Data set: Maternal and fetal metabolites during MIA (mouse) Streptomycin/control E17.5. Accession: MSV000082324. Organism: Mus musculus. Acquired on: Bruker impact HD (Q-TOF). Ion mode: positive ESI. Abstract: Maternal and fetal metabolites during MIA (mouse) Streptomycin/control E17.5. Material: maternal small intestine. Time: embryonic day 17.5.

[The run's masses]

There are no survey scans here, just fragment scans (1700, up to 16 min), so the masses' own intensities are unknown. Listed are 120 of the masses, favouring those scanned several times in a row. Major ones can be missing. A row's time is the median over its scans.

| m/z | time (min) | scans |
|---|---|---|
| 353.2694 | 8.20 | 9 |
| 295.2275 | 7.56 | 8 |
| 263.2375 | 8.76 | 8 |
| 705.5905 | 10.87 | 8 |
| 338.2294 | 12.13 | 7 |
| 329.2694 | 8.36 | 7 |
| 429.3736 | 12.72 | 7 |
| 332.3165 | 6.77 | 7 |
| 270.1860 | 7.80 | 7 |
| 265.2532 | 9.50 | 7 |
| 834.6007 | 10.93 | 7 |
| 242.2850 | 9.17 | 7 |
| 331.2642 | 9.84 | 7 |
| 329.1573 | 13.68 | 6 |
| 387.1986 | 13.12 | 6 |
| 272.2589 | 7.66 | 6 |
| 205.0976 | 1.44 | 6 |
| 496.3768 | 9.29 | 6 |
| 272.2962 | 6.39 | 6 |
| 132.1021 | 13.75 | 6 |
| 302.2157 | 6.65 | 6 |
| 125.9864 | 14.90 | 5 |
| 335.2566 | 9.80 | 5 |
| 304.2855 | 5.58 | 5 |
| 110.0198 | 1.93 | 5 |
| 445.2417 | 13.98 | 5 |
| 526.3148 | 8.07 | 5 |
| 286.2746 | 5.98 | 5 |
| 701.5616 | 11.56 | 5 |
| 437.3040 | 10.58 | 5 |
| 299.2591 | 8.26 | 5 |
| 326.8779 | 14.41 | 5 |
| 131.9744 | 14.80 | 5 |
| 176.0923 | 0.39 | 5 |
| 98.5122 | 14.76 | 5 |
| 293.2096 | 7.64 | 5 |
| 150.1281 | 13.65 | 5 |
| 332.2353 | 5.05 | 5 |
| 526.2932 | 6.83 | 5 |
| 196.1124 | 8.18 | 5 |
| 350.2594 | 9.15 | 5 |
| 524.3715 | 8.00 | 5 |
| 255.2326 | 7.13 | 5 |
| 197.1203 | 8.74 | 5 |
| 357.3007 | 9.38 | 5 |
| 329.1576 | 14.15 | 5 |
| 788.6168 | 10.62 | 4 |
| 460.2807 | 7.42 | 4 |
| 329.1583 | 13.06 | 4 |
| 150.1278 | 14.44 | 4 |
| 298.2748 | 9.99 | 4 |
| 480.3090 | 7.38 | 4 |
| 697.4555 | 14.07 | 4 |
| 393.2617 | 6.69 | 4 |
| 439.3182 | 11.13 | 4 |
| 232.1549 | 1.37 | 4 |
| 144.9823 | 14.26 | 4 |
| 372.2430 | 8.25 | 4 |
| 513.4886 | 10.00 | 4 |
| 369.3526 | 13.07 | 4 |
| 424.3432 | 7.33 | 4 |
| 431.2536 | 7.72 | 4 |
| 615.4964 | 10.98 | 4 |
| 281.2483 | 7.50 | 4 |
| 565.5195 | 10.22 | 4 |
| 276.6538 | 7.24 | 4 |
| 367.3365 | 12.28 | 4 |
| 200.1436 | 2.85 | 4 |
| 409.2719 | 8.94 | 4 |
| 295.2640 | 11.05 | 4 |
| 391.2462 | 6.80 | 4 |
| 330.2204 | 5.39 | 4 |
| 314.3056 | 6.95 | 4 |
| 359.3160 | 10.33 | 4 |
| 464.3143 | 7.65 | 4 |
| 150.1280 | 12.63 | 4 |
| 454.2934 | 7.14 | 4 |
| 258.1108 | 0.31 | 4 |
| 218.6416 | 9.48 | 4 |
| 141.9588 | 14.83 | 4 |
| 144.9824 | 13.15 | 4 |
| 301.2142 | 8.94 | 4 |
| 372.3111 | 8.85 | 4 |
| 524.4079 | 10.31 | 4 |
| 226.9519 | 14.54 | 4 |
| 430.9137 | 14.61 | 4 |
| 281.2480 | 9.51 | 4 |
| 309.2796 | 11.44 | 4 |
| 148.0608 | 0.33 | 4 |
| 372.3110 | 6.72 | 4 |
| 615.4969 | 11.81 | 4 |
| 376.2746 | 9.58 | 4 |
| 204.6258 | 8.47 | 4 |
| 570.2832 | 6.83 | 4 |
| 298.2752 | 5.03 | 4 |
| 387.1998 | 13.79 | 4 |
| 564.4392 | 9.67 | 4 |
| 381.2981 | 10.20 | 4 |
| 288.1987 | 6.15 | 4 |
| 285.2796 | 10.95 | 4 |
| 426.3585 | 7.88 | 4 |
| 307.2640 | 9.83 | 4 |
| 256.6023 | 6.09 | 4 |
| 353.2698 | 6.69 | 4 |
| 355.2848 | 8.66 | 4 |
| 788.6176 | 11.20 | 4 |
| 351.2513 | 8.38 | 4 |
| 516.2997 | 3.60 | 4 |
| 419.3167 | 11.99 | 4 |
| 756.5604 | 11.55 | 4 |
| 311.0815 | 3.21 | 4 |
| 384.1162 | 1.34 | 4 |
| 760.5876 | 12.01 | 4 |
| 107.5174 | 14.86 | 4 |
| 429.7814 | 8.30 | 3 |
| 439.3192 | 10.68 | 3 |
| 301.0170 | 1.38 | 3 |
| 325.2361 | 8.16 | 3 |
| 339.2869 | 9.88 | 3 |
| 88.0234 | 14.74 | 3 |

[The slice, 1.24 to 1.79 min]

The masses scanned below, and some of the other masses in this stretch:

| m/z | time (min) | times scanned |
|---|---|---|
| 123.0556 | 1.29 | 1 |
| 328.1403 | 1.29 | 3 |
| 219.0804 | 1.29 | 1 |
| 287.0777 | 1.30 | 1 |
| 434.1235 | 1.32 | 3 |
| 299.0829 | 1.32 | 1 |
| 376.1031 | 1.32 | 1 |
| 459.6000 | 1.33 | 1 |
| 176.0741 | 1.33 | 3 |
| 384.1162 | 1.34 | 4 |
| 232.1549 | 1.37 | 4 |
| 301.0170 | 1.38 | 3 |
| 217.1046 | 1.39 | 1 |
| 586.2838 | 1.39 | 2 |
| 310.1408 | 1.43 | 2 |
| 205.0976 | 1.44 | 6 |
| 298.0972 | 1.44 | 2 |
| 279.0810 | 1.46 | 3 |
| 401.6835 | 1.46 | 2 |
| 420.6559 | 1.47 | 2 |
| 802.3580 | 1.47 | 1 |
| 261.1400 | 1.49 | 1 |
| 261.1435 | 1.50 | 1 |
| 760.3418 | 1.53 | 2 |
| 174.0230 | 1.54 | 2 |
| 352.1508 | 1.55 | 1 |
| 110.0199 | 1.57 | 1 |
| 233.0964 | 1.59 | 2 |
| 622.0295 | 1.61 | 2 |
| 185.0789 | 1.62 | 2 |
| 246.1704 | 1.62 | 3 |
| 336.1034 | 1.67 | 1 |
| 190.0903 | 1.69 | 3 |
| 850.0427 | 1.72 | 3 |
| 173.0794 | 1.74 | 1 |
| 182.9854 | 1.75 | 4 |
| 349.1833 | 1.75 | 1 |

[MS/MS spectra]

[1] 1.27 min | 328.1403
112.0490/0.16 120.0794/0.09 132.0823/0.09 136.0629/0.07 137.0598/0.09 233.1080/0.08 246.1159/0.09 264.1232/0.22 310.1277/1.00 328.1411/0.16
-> Tentative composition C15H22NO7+.
Assigned peaks:
  328.1411: C15H22NO7+ (precursor)
  310.1277: C15H20NO6+ loss of H2O
  264.1232: C14H18NO4+ loss of CH2O2 + H2O
  137.0598: C8H9O2+ loss of C7H13NO5

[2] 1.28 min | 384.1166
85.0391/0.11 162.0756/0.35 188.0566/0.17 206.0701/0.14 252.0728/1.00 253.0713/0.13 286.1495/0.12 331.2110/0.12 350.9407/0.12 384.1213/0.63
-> Fragments with one fitting formula: 85.0391 C3H5N2O+. Ranked ion formulas (unconfirmed): C17H17F3N3O4+ 0.08. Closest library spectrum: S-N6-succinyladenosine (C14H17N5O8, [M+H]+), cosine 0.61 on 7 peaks; too weak to name it.

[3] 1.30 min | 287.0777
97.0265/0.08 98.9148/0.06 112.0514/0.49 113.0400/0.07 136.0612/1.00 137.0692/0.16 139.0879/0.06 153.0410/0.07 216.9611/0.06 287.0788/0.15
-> Ranked ion formulas (unconfirmed): C13H11N4O4+ 0.11.

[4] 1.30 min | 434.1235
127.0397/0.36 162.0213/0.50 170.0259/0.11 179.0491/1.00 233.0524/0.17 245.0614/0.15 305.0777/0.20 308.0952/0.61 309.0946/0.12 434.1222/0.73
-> Tentative composition C16H24N3O9S+. Likely class: Carboxylic acids and derivatives.
Assigned peaks:
  434.1222: C16H24N3O9S+ (precursor)
  309.0946: C13H15N3O6+•
  308.0952: C15H18NO4S+ loss of CH6N2O5
  305.0777: C14H13N2O6+
  245.0614: C5H13N2O9+ loss of C11H11NS
  233.0524: C8H11NO7+•
  127.0397: C6H7O3+

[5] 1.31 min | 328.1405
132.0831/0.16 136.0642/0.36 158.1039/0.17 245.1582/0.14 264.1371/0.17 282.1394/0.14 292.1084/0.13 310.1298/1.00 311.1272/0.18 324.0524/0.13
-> Tentative composition C16H18N5O3+.

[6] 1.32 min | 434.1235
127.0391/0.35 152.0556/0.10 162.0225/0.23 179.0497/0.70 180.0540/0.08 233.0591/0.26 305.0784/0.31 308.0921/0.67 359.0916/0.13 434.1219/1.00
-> C16H24N3O9S+; most likely C16H23N3O9S as [M+H]+. No structure assigned. Likely class: Carboxylic acids and derivatives.
Assigned peaks:
  434.1219: C16H24N3O9S+ (precursor)
  359.0916: C14H19N2O7S+ loss of C2H5NO2
  308.0921: C10H18N3O6S+ loss of C6H6O3
  162.0225: C5H8NO3S+
  152.0556: C4H10NO5+
  127.0391: C6H7O3+

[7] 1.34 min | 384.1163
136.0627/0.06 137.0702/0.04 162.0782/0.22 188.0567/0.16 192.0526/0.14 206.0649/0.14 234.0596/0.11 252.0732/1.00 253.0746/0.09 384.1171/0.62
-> C14H17N5O8, [M+H]+: S-N6-succinyladenosine or an isomer (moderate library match). OCC1OC(n2cnc3c(NC(CC(=O)O)C(=O)O)ncnc32)C(O)C1O.
Assigned peaks:
  384.1171: C14H18N5O8+ (precursor)
  252.0732: C9H10N5O4+ loss of C5H8O4
  234.0596: C6H10N4O6+•
  192.0526: C7H6N5O2+ loss of C7H12O6
  188.0567: C8H6N5O+ loss of C6H12O7
  162.0782: C7H8N5+
  136.0627: C5H6N5+

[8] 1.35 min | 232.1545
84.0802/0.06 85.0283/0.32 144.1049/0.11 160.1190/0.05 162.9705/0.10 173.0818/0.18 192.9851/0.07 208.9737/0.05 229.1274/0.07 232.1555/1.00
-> The ion is C11H22NO4+.

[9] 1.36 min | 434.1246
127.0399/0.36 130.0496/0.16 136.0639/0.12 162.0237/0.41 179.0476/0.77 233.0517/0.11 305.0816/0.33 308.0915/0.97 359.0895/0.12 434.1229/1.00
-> C16H24N3O9S+; most likely C16H23N3O9S as [M+H]+. No structure assigned. This scan alone may not settle the call.
Assigned peaks:
  434.1229: C16H24N3O9S+ (precursor)
  308.0915: C10H18N3O6S+ loss of C6H6O3
  305.0816: C11H17N2O6S+ loss of C5H7NO3
  233.0517: C12H11NO2S+•
  136.0639: C7H8N2O+•
  130.0496: C5H8NO3+
  127.0399: C6H7O3+

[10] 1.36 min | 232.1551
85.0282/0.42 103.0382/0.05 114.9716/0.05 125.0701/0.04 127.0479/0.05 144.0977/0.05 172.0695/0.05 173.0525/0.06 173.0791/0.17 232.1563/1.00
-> Fragments with one fitting formula: 85.0282 C4H5O2+.

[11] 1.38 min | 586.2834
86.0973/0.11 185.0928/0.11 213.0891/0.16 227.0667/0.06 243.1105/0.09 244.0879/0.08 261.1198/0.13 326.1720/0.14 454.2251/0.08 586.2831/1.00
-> C24H40N7O10+; most likely C24H39N7O10 as [M+H]+. No structure assigned.
Assigned peaks:
  586.2831: C24H40N7O10+ (precursor)
  454.2251: C15H32N7O9+ loss of C9H8O
  326.1720: C15H24N3O5+
  261.1198: C9H17N4O5+
  244.0879: C16H10N3+
  243.1105: C11H17NO5+•
  227.0667: C9H11N2O5+
  213.0891: C10H9N6+
  185.0928: C8H13N2O3+
  86.0973: C5H12N+
Possible structures for C24H39N7O10 [M+H]+ (probability):
  CC(C)CC(NC(=O)C1CCCN1C(=O)C(N)CC(=O)O)C(=O)NC(CCC(N)=O)C(=O)NC(CC(N)=O)C(=O)O (in silico) 12%
  not listed 88%

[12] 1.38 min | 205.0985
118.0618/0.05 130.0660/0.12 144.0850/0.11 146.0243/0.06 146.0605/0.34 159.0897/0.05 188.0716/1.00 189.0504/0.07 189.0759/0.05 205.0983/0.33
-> Likely Tryptophan, NC(Cc1c[nH]c2ccccc12)C(=O)O (C11H12N2O2, [M+H]+).
Assigned peaks:
  205.0983: C11H13N2O2+ (precursor)
  188.0716: C11H10NO2+ loss of NH3
  146.0605: C9H8NO+ loss of C2H5NO
  130.0660: C9H8N+ indolylmethyl (quinolinium)
Possible structures for C11H12N2O2 [M+H]+ (probability):
  Tryptophan, NC(Cc1c[nH]c2ccccc12)C(=O)O 80%
  not listed 20%

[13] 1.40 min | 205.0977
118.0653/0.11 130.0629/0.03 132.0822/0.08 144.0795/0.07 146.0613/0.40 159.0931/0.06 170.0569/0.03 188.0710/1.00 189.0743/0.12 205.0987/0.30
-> C11H13N2O2+; most likely C11H12N2O2 as [M+H]+. No structure assigned. This scan alone may not settle the call.
Assigned peaks:
  205.0987: C11H13N2O2+ (precursor)
  188.0710: C11H10NO2+ loss of NH3
  118.0653: C8H8N+ loss of C3H5NO2
Possible structures for C11H12N2O2 [M+H]+ (probability):
  2-(1H-indol-3-ylmethylamino)acetic acid, O=C(O)CNCc1c[nH]c2ccccc12 39%
  Tryptophan, NC(Cc1c[nH]c2ccccc12)C(=O)O 13%
  not listed 48%

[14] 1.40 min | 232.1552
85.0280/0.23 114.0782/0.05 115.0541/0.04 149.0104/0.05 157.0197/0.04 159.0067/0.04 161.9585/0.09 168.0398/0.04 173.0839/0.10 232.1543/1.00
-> The ion is C11H22NO4+. This scan alone may not settle the call.

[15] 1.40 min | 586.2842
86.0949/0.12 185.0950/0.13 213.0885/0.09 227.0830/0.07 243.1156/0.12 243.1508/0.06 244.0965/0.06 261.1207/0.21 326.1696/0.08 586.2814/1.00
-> C24H40N7O10+; most likely C24H39N7O10 as [M+H]+. No structure assigned. Likely class: Polypeptides. This scan alone may not settle the call.
Assigned peaks:
  586.2814: C24H40N7O10+ (precursor)
  244.0965: C14H14NO3+
  213.0885: C10H9N6+
  185.0950: C11H11N3+•
Possible structures for C24H39N7O10 [M+H]+ (probability):
  CC(C)CC(NC(=O)C1CCCN1C(=O)C(N)CC(=O)O)C(=O)NC(CCC(N)=O)C(=O)NC(CC(N)=O)C(=O)O (in silico) 10%
  not listed 90%

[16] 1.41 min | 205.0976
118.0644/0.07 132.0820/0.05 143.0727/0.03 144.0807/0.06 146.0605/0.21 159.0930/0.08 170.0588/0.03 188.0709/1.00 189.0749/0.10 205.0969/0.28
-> Neutral formula C11H12N2O2 ([M+H]+); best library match Tryptophan, SMILES NC(Cc1c[nH]c2ccccc12)C(=O)O. The isomer O=C(O)CNCc1c[nH]c2ccccc12 fits about as well.
Assigned peaks:
  205.0969: C11H13N2O2+ (precursor)
  188.0709: C11H10NO2+ loss of NH3
  146.0605: C9H8NO+ loss of C2H5NO
  144.0807: C10H10N+ loss of CH3NO2
  118.0644: C8H8N+ loss of C3H5NO2

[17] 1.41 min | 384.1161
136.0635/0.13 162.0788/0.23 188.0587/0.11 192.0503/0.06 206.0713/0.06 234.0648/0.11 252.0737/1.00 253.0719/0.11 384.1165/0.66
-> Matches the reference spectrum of S-N6-succinyladenosine. Formula C14H17N5O8, ion [M+H]+, structure O=C(O)CC(Nc1ncnc2c1ncn2C1OC(CO)C(O)C1O)C(=O)O.
Assigned peaks:
  384.1165: C14H18N5O8+ (precursor)
  252.0737: C9H10N5O4+ (piece *n1cnc2c(NC(CC(=O)O)C(=O)O)ncnc21)
  234.0648: C11H10N2O4+•
  206.0713: C13H8N3+
  192.0503: C6H10NO6+ loss of C8H8N4O2
  188.0587: C10H8N2O2+•
  162.0788: C9H10N2O+•
  136.0635: C7H8N2O+•

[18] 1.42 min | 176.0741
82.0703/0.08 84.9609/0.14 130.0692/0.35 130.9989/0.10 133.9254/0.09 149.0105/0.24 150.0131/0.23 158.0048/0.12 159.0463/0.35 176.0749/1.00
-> Tentative composition C7H14NO2S+.

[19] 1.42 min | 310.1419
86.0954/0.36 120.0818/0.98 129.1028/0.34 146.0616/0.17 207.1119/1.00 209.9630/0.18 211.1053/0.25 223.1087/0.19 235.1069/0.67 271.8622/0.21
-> Fragments with one fitting formula: 129.1028 C6H13N2O+.

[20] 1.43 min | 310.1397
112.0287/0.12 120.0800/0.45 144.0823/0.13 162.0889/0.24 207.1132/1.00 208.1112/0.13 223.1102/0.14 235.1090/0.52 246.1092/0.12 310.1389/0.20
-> Tentative composition C14H20N3O5+.
Assigned peaks:
  310.1389: C14H20N3O5+ (precursor)
  246.1092: C9H16N3O5+ loss of C5H4
  235.1090: C12H15N2O3+ loss of C2H5NO2
  207.1132: C11H15N2O2+ loss of C3H5NO3
  120.0800: C8H10N+ loss of C6H10N2O5
Possible structures for C14H19N3O5 [M+H]+ (probability):
  Ser-Phe-Gly, NC(CO)C(=O)NC(Cc1ccccc1)C(=O)NCC(=O)O 35%
  not listed 65%

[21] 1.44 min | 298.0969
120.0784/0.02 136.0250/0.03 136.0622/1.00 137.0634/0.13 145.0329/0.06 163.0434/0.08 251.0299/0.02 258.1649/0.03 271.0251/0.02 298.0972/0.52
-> [M+H]+ of C11H15N5O3S: 5'-methylthioadenosine, CSCC1OC(n2cnc3c(N)ncnc32)C(O)C1O, or an isomer much like it.
Assigned peaks:
  298.0972: C11H16N5O3S+ (precursor)
  163.0434: C6H11O3S+ loss of C5H5N5
  145.0329: C6H9O2S+ loss of C5H7N5O
  136.0622: C5H6N5+ loss of C6H10O3S
Possible structures for C11H15N5O3S [M+H]+ (probability):
  5'-methylthioadenosine, CSCC1OC(n2cnc3c(N)ncnc32)C(O)C1O 45%
  not listed 55%

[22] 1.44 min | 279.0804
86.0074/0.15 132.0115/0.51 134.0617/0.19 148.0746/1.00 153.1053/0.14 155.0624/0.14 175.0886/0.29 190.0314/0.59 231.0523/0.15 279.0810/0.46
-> Tentative composition C13H15N2O3S+.

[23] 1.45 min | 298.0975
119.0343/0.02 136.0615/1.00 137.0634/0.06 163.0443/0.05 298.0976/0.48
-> [M+H]+ of C11H15N5O3S: 5'-methylthioadenosine, CSCC1OC(n2cnc3c(N)ncnc32)C(O)C1O, or an isomer much like it.
Assigned peaks:
  298.0976: C11H16N5O3S+ (precursor)
  136.0615: C5H6N5+ loss of C6H10O3S
Possible structures for C11H15N5O3S [M+H]+ (probability):
  5'-methylthioadenosine, CSCC1OC(n2cnc3c(N)ncnc32)C(O)C1O 47%
  not listed 53%

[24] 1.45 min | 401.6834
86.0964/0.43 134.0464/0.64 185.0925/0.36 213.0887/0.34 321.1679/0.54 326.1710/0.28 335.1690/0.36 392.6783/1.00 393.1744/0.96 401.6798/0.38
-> Fragments with one fitting formula: 134.0464 C5H4N5+, 86.0964 C5H12N+. Possible markers: 86.0964 (leucine or isoleucine immonium).

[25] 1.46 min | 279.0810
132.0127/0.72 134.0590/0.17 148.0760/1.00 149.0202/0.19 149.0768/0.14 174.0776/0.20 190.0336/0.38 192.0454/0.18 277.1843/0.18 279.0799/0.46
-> Unknown.

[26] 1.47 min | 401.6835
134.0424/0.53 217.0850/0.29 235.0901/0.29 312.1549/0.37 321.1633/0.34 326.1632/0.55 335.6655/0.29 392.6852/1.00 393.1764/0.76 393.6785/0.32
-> Unassigned.

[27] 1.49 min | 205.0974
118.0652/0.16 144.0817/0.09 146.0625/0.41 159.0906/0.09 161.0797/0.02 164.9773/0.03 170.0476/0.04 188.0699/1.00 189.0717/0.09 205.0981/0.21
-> C11H13N2O2+; most likely C11H12N2O2 as [M+H]+. No structure assigned. This scan alone may not settle the call.
Assigned peaks:
  205.0981: C11H13N2O2+ (precursor)
  188.0699: C11H10NO2+ loss of NH3
  144.0817: C10H10N+ loss of CH3NO2
  118.0652: C8H8N+ loss of C3H5NO2
Possible structures for C11H12N2O2 [M+H]+ (probability):
  Tryptophan, NC(Cc1c[nH]c2ccccc12)C(=O)O 23%
  not listed 77%

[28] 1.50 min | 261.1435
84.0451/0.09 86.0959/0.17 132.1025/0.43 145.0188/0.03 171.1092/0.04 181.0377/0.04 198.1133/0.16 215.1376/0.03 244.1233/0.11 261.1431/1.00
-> Fragments with one fitting formula: 132.1025 C6H14NO2+, 86.0959 C5H12N+, 84.0451 C4H6NO+. Possible markers: 86.0959 (leucine or isoleucine immonium), 84.0451 (glutamate or glutamine fragment). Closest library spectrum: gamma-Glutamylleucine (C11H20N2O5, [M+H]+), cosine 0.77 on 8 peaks; too weak to name it.

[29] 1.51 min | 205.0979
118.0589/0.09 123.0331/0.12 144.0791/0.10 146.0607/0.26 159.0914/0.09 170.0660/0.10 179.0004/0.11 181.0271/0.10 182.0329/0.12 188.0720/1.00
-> C11H13N2O2+; most likely C11H12N2O2 as [M+H]+. No structure assigned.

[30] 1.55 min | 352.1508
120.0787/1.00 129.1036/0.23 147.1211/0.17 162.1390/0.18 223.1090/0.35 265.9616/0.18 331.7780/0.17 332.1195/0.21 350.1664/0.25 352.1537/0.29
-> Neutral losses: C5H7NO3 to 223.1090.

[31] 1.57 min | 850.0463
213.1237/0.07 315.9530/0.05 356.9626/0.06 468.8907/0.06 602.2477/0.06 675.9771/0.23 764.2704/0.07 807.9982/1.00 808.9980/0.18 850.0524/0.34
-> Tentative composition C36H25KN7O10S3+.
Assigned peaks:
  850.0524: C36H25KN7O10S3+ (precursor)
  807.9982: C33H19KN7O10S3+ loss of C3H6

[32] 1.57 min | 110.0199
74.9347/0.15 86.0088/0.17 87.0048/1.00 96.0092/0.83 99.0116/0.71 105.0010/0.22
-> Reads as inorganic or metal-containing ion. This scan alone may not settle the call.

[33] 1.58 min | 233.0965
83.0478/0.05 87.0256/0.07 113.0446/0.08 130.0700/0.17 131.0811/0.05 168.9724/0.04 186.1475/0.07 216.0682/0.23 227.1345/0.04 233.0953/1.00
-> The ion is C9H17N2O3S+. This scan alone may not settle the call.

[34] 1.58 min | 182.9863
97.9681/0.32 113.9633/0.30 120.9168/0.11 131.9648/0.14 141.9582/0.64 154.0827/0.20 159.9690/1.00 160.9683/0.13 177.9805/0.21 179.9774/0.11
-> Reads as inorganic or metal-containing ion.

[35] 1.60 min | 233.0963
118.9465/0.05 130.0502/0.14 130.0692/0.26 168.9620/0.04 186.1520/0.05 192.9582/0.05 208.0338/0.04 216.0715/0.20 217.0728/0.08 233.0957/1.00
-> The ion is C9H17N2O3S+. This scan alone may not settle the call.

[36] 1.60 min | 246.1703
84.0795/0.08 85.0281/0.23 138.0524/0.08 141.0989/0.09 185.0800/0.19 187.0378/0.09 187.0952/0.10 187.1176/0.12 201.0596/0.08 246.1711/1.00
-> Tentative composition C12H24NO4+.

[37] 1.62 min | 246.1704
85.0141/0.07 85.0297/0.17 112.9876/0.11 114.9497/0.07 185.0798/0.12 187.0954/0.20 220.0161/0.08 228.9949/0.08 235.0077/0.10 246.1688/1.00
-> Tentative composition C12H24NO4+. This scan alone may not settle the call.

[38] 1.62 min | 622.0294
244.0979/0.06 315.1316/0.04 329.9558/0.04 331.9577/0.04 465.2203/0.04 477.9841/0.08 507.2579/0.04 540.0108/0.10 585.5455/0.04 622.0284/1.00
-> Unassigned.

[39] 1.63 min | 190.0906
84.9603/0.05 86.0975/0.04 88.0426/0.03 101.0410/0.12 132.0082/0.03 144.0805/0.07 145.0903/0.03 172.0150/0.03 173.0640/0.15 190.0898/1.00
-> Tentative composition C8H16NO2S+. This scan alone may not settle the call.

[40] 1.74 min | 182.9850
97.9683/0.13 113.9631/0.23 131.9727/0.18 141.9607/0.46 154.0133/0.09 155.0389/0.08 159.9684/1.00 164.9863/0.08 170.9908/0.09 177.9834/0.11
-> Reads as inorganic or metal-containing ion.

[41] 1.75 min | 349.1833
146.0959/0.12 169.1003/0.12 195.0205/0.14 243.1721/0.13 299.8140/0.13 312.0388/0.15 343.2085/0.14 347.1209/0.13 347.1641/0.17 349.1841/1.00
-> Fragments with one fitting formula: 146.0959 C10H12N+.

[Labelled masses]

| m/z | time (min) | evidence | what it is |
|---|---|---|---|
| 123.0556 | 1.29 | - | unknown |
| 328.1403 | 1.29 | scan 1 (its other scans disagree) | tentatively C15H22NO7+ |
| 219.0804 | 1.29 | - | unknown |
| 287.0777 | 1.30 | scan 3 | unknown |
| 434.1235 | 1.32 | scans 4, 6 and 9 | probably C16H23N3O9S [M+H]+ |
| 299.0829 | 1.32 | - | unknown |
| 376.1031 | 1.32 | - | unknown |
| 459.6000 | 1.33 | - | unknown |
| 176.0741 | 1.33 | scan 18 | tentatively C7H14NO2S+ |
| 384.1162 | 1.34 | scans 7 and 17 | putatively S-N6-succinyladenosine, C14H17N5O8 [M+H]+ |
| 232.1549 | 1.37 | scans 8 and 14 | probably C11H22NO4+ |
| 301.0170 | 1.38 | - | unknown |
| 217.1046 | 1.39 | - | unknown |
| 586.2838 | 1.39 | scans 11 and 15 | probably C24H39N7O10 [M+H]+ |
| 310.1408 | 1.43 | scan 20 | tentatively C14H20N3O5+ |
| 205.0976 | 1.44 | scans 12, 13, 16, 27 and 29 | likely Tryptophan, C11H12N2O2 [M+H]+ |
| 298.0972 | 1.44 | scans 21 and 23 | 5'-methylthioadenosine or an isomer, C11H15N5O3S [M+H]+ |
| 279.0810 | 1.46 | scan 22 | tentatively C13H15N2O3S+ |
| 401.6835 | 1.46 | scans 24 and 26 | unknown |
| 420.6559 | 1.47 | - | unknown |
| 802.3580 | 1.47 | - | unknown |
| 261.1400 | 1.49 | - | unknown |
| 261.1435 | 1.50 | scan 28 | unknown |
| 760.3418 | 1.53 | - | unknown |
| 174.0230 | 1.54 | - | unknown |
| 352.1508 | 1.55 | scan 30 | unknown |
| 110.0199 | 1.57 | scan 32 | probably an inorganic or metal-containing ion |
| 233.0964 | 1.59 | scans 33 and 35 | probably C9H17N2O3S+ |
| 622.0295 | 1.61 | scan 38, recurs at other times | unknown (perhaps background, or a peak's tail) |
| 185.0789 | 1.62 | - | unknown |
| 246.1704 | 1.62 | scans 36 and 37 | tentatively C12H24NO4+ |
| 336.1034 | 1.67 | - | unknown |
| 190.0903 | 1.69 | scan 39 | tentatively C8H16NO2S+ |
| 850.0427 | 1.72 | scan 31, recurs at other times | tentatively C36H25KN7O10S3+ (perhaps background, or a peak's tail) |
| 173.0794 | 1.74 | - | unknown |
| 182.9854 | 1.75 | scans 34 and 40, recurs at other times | probably an inorganic or metal-containing ion (perhaps background, or a peak's tail) |
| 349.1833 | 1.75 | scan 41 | unknown |